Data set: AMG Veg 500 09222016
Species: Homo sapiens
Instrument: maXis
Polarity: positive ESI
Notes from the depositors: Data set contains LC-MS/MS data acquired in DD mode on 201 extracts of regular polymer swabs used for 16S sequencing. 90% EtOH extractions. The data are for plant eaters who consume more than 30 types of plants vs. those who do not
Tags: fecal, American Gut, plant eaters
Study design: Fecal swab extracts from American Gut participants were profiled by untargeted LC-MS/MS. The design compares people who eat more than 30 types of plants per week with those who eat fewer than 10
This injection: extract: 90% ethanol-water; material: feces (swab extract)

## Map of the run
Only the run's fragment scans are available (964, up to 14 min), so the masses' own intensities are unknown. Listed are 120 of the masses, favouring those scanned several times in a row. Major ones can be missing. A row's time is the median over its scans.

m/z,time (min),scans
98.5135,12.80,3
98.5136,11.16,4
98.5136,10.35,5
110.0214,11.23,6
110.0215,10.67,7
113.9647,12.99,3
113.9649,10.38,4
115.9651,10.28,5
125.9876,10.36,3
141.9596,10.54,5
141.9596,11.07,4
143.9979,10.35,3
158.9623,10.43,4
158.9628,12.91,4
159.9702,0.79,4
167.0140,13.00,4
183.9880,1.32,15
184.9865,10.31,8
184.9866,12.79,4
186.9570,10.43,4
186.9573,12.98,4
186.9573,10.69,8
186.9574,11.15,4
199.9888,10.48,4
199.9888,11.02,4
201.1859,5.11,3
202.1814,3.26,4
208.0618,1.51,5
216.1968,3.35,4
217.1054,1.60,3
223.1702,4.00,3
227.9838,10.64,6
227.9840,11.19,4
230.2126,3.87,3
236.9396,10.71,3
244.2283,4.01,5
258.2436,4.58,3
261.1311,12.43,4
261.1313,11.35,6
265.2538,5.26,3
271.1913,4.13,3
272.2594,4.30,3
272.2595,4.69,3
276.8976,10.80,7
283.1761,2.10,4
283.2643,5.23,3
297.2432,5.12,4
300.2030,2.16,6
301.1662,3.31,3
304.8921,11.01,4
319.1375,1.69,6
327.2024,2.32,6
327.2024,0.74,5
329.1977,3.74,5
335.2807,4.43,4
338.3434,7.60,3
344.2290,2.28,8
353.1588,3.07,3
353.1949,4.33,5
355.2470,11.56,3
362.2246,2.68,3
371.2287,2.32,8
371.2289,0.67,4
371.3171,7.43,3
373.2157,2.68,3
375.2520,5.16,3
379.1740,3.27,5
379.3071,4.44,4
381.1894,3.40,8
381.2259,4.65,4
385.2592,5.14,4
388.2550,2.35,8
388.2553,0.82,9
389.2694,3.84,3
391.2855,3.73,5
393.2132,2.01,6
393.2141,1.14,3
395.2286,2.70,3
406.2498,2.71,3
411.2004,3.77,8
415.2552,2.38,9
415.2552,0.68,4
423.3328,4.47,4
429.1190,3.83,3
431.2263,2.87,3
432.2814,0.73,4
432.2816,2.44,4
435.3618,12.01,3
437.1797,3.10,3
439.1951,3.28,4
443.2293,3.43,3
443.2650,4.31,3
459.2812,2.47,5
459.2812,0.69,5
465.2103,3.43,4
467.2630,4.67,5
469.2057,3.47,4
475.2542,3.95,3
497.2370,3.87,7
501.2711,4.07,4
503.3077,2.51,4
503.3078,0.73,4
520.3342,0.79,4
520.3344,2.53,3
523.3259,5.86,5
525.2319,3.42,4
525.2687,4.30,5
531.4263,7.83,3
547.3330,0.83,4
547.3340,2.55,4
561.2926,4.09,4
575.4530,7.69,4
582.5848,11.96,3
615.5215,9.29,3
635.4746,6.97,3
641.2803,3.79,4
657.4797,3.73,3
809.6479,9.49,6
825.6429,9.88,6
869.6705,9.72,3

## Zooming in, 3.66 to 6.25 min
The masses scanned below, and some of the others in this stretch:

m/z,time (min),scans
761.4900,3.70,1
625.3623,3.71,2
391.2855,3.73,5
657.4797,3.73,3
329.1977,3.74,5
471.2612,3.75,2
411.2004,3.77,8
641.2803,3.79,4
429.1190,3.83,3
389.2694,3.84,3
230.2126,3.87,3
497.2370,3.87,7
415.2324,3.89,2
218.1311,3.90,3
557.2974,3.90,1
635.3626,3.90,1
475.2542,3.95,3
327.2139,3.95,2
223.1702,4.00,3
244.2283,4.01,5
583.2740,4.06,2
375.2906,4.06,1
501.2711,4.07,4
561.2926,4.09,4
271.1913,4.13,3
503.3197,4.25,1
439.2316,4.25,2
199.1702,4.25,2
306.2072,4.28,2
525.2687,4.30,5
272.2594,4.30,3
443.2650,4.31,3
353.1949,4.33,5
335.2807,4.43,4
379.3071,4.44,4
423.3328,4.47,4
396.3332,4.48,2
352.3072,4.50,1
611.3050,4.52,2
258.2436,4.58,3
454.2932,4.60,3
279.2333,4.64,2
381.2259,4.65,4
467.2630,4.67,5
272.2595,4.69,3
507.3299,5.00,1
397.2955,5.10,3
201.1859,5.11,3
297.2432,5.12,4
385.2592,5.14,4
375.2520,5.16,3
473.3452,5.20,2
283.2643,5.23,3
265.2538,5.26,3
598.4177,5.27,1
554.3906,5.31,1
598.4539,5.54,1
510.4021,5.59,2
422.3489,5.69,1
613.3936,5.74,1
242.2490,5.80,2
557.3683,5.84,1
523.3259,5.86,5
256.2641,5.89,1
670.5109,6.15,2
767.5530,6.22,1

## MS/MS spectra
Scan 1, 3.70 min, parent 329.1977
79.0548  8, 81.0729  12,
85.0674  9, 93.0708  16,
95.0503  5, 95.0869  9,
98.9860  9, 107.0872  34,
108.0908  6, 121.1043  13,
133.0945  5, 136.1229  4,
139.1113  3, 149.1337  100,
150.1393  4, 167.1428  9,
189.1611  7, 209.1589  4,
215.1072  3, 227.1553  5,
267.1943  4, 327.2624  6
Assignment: Ion C17H29O6+, likely [M+H]+ of C17H28O6; structure open. This scan alone may not settle the call. Confidence 0.88.

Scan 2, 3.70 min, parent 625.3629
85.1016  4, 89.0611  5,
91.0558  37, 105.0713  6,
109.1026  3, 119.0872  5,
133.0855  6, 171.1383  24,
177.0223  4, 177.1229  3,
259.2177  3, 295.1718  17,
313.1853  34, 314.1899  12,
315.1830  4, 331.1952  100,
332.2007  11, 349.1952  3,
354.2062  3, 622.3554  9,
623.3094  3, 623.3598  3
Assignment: Tentative composition C34H57O6S2+. Confidence 0.89. Class: Benzene and substituted derivatives.

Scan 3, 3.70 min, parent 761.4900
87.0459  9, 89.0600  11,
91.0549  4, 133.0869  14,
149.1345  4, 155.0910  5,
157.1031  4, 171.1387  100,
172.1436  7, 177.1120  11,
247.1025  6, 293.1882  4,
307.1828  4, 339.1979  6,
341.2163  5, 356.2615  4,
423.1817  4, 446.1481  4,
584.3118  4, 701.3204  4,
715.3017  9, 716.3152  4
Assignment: Tentative composition C36H73O16+. Confidence 0.83.
Ranked candidates for C36H72O16 [M+H]+:
0.14 CCCCC(CC)C(=O)OCCOCCOCCOCCOCCOCCOCCOCCOCCOCCOCCOCCOCCOCCO
0.10 CCCCCCCC(=O)OCCOCCOCCOCCOCCOCCOCCOCCOCCOCCOCCOCCOCCOCCO
0.76 something else

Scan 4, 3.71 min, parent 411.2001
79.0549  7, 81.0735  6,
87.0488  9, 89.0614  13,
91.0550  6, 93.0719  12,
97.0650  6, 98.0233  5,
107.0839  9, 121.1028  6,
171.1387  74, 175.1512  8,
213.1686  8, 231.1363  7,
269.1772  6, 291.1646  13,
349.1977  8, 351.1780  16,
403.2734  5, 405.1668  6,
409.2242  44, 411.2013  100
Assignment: Composition C19H32NaO8+; not identified further. This scan alone may not settle the call.

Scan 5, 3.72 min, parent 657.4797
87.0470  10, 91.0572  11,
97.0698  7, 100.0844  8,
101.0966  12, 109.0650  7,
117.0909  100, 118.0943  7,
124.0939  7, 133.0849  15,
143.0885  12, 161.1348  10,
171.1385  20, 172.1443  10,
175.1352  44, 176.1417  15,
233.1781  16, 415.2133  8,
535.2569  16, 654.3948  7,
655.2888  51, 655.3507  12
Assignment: Tentative composition C33H69O12+.

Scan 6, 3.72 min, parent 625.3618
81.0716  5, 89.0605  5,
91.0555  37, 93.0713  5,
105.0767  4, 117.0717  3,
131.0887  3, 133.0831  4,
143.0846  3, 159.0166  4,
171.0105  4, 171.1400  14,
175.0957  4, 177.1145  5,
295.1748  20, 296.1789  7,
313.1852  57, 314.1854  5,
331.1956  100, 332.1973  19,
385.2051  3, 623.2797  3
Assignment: Tentative composition C34H57O6S2+. Confidence 0.89. Class: Benzene and substituted derivatives.

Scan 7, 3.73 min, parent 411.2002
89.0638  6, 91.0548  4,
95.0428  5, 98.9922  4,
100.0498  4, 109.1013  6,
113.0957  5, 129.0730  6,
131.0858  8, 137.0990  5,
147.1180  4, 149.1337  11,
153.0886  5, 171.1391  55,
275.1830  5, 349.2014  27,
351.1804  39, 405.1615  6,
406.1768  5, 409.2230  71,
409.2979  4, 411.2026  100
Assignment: Losses from the precursor: C2H4O2 to 351.1804. Ion C19H32NaO8+, likely [M+Na]+ of C19H32O8; structure open. Confidence 0.92. Class: Carboxylic acids and derivatives. This scan alone may not settle the call.

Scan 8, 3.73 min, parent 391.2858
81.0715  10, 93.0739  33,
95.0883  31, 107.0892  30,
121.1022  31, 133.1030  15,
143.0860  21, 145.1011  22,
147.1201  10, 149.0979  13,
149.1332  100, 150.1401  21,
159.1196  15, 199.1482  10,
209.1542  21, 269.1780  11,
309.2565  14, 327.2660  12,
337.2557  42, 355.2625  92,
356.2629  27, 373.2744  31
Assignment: Losses from the precursor: 3 H2O to 337.2557. Composition C24H39O4+; not identified further. This scan alone may not settle the call.

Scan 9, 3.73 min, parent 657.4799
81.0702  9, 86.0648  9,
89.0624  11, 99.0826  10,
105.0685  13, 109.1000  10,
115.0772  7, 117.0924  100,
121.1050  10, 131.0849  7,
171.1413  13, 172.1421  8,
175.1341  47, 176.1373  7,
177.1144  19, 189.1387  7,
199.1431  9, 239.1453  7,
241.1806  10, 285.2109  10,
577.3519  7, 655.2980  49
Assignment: Likely PPG (11), CC(O)COC(C)COC(C)COC(C)COC(C)COC(C)COC(C)COC(C)COC(C)COC(C)COC(C)CO (C33H68O12, [M+H]+). Confidence 0.83. Class: Organooxygen compounds.
Ranked candidates for C33H68O12 [M+H]+:
0.83 PPG (11), CC(O)COC(C)COC(C)COC(C)COC(C)COC(C)COC(C)COC(C)COC(C)COC(C)COC(C)CO
0.17 something else

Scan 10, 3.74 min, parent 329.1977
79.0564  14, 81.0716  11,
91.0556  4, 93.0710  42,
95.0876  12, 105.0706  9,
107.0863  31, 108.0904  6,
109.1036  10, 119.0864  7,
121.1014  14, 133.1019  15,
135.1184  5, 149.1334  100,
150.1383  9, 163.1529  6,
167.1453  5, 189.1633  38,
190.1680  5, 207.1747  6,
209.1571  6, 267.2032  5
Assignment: Ion C17H29O6+, likely [M+H]+ of C17H28O6; structure open. Confidence 0.85. Class: Carboxylic acids and derivatives.

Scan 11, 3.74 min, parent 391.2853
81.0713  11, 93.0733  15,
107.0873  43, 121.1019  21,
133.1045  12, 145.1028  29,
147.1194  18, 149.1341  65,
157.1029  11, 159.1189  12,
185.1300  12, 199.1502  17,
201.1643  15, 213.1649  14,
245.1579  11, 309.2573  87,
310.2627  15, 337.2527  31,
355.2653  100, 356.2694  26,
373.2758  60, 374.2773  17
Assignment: Composition C24H39O4+; not identified further. Confidence 0.94. Class: Steroids and steroid derivatives. This scan alone may not settle the call.
Ranked candidates for C24H38O4 [M+H]+:
0.25 Apocholic acid, CC(CCC(=O)O)C1CCC2=C3CCC4CC(O)CCC4(C)C3CC(O)C21C
0.05 3beta-Hydroxy-11-oxo-5beta-cholan-24-oic Acid, CC(CCC(=O)O)C1CCC2C3CCC4CC(O)CCC4(C)C3C(=O)CC12C
0.04 CC(CCC(=O)O)C1CCC2C3CCC4CCCCC4(C)C3C(=O)C(O)C12C
0.03 CC(CC(O)C(=O)O)C1CCC2C3CCC4CCCCC4(C)C3CC(=O)C12C
0.03 7beta-Hydroxy-12-oxo-5beta-cholan-24-oic Acid, CC(CCC(=O)O)C1CCC2C3C(O)CC4CCCCC4(C)C3CC(=O)C12C
0.60 something else

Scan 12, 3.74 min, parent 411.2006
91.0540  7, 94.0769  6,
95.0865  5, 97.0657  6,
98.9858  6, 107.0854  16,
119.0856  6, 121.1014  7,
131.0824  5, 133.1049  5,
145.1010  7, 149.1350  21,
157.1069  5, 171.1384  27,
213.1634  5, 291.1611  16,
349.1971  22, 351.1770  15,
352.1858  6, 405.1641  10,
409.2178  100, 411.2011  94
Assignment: Ion C19H32NaO8+, likely [M+Na]+ of C19H32O8; structure open.

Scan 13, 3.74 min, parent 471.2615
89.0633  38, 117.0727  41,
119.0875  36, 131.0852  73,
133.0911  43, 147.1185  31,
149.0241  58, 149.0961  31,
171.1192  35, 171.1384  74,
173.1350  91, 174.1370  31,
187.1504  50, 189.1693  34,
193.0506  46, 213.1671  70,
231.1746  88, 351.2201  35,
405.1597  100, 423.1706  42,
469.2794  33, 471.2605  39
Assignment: Small ions: 147.1185 C11H15+.

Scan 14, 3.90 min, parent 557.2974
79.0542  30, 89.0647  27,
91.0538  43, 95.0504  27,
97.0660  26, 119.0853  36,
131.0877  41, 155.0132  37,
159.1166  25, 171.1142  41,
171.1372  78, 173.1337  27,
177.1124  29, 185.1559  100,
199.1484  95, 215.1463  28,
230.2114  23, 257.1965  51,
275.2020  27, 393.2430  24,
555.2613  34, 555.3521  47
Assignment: Small ions: 173.1337 C13H17+, 97.0660 C6H9O+, 95.0504 C6H7O+, 79.0542 C6H7+.

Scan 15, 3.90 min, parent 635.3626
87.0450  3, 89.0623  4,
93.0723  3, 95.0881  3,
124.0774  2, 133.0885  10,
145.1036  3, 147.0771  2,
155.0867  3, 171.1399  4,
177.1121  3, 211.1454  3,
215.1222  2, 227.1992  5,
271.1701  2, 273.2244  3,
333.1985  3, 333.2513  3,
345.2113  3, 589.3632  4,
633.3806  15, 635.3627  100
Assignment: Losses from the precursor: CH2O2 to 589.3632. Small ions: 171.1399 C10H19O2+, 155.0867 C12H11+, 147.0771 C5H11N2O3+, 124.0774 C7H10NO+, 87.0450 C4H7O2+.

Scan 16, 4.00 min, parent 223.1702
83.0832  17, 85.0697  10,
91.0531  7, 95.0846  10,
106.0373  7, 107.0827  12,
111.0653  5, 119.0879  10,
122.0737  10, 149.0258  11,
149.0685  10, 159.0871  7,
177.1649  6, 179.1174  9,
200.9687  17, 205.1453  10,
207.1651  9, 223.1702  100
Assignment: Tentative composition C14H23O2+. This spectrum alone may not be enough to confirm it.

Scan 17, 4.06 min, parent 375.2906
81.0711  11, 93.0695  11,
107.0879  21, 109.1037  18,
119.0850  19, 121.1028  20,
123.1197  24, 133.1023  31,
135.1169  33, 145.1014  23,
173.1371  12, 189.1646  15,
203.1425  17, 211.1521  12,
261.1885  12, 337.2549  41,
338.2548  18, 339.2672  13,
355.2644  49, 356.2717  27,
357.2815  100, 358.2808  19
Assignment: Losses from the precursor: H2O to 357.2815. Composition C24H39O3+; not identified further.

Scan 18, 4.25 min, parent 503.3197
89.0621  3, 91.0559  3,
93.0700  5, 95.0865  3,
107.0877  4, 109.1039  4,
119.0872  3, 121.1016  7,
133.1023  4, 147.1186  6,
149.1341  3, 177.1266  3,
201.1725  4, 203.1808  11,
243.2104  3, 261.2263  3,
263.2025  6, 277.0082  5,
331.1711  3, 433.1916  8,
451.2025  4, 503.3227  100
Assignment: Small ions: 147.1186 C11H15+, 133.1023 C10H13+, 121.1016 C9H13+, 95.0865 C7H11+, 93.0700 C7H9+.

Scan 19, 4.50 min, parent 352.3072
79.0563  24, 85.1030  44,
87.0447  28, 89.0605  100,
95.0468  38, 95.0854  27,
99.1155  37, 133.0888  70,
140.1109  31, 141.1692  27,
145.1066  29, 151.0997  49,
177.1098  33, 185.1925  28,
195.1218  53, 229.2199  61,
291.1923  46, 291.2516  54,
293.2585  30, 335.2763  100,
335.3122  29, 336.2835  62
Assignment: Small ions: 95.0854 C7H11+, 89.0605 C4H9O2+, 87.0447 C4H7O2+. Possible markers: 89.0605 (polyethylene glycol unit).

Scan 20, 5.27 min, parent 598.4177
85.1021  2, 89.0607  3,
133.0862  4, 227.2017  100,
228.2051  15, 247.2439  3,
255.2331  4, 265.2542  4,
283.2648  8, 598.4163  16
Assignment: Tentatively CCCCCCCCCCCC(=O)OCCOCCOCCOCCOCCOCCOCCOCCC(=O)O or a related isomer (C29H56O11, [M+NH4]+). Confidence 0.54.

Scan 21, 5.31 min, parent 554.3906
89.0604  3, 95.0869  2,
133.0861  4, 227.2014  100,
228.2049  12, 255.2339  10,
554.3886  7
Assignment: Ion C27H56NO10+, likely [M+NH4]+ of C27H52O10; structure open. Confidence 0.78.

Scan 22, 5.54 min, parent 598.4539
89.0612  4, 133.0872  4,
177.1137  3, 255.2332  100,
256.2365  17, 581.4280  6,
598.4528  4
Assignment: Tentatively CCCCCCCCCCCCCC(=O)OCCOCCOCCOCCOCCOCCOCCOCCO or a related isomer (C30H60O10, [M+NH4]+). Confidence 0.65. Class: Fatty Acyls.

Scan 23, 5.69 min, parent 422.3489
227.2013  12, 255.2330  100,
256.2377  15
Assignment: Composition C22H48NO6+; not identified further. Much of the strong signal is not assigned to this ion.

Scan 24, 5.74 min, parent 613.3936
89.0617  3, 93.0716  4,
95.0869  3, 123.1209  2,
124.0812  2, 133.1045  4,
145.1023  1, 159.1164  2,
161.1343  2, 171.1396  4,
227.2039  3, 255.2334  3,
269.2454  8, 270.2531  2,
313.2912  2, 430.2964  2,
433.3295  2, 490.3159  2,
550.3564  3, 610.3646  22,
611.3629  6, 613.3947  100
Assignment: Small ions: 171.1396 C10H19O2+, 161.1343 C12H17+, 145.1023 C11H13+, 95.0869 C7H11+.

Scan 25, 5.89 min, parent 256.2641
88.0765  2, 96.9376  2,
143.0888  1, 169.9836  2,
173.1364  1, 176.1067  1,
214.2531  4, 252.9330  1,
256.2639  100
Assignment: Tentative composition C16H34NO+. This scan alone may not settle the call.

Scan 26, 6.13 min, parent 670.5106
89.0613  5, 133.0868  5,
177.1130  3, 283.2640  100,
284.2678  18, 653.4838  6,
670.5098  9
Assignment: Likely CCCCCCCCCCCCCCCC(=O)OCCOCCOCCOCCOCCOCCOCCOCCOCCO or a close isomer (C34H68O11, [M+NH4]+). Confidence 0.71. Class: Fatty Acyls.

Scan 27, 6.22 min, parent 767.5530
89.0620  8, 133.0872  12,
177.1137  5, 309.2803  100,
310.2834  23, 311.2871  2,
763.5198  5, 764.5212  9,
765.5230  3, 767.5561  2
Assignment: Tentative composition C40H79O13+. Confidence 0.57.
Ranked candidates for C40H78O13 [M+H]+:
0.14 CCCCCCCCC=CCCCCCCCC(=O)OCCOCCOCCOCCOCCOCCOCCOCCOCCOCCOCCO (in silico)
0.86 something else

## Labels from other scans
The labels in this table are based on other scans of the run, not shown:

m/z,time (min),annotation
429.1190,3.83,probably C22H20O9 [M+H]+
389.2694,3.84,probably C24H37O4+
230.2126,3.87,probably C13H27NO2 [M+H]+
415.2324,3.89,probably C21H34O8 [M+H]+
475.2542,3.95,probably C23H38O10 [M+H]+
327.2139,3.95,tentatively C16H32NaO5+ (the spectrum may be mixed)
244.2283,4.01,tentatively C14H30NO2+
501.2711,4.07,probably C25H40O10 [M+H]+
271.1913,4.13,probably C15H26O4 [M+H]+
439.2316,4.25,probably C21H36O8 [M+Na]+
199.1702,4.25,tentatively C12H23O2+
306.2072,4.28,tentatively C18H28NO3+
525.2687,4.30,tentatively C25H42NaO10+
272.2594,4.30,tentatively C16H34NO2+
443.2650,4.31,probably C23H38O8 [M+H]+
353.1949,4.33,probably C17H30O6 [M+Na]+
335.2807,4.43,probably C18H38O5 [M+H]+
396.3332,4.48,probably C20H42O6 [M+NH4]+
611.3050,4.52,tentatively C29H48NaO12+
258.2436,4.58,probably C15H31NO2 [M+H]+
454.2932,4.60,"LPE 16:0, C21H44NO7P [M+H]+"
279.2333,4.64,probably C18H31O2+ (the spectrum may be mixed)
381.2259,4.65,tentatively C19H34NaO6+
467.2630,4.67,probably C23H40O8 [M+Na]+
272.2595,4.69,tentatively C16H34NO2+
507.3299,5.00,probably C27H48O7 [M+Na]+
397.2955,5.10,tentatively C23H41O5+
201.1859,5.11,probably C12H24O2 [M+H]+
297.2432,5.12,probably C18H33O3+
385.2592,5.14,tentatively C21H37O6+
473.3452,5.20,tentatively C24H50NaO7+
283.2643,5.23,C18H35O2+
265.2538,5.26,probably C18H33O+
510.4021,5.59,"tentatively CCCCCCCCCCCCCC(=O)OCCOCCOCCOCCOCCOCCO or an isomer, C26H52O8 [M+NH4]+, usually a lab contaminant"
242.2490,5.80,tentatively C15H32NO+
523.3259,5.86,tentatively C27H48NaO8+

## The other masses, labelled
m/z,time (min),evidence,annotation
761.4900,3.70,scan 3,tentatively C36H73O16+
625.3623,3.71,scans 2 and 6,tentatively C34H57O6S2+
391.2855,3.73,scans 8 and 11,probably C24H39O4+
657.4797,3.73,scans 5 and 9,"likely PPG (11), C33H68O12 [M+H]+, usually a lab contaminant"
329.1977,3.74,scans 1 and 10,probably C17H28O6 [M+H]+
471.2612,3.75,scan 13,unlabelled
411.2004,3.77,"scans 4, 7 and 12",probably C19H32O8 [M+Na]+
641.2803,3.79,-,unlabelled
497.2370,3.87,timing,probably [M+Na]+ of the molecule that gives 475.2542 (C23H38O10)
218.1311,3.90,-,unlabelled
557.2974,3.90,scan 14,unlabelled
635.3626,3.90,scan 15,unlabelled
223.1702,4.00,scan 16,tentatively C14H23O2+
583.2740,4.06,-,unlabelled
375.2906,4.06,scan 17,probably C24H39O3+
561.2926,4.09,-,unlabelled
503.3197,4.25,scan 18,unlabelled
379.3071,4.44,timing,probably [M+H]+ of the molecule that gives 396.3332 (C20H42O6)
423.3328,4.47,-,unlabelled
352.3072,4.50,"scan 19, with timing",probably [M+NH4]+ of the molecule that gives 335.2807 (C18H38O5)
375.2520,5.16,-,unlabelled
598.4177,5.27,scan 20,"tentatively CCCCCCCCCCCC(=O)OCCOCCOCCOCCOCCOCCOCCOCCC(=O)O or an isomer, C29H56O11 [M+NH4]+, usually a lab contaminant"
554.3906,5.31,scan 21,probably C27H52O10 [M+NH4]+
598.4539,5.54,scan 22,"tentatively CCCCCCCCCCCCCC(=O)OCCOCCOCCOCCOCCOCCOCCOCCO or an isomer, C30H60O10 [M+NH4]+, usually a lab contaminant"
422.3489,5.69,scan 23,probably C22H48NO6+ (the spectrum may be mixed)
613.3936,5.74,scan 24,unlabelled
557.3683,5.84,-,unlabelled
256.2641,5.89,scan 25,tentatively C16H34NO+
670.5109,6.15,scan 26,"likely CCCCCCCCCCCCCCCC(=O)OCCOCCOCCOCCOCCOCCOCCOCCOCCO or an isomer, C34H68O11 [M+NH4]+, usually a lab contaminant"
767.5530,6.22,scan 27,tentatively C40H79O13+

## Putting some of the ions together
- At 3.95 min, 2 masses probably come from one molecule, C23H38O10: 475.2542 [M+H]+ and 497.2370 [M+Na]+.
- At 4.43 min, 2 masses probably come from one molecule, C18H38O5: 335.2807 [M+H]+ and 352.3072 [M+NH4]+.
- At 4.48 min, 2 masses probably come from one molecule, C20H42O6: 396.3332 [M+NH4]+ and 379.3071 [M+H]+.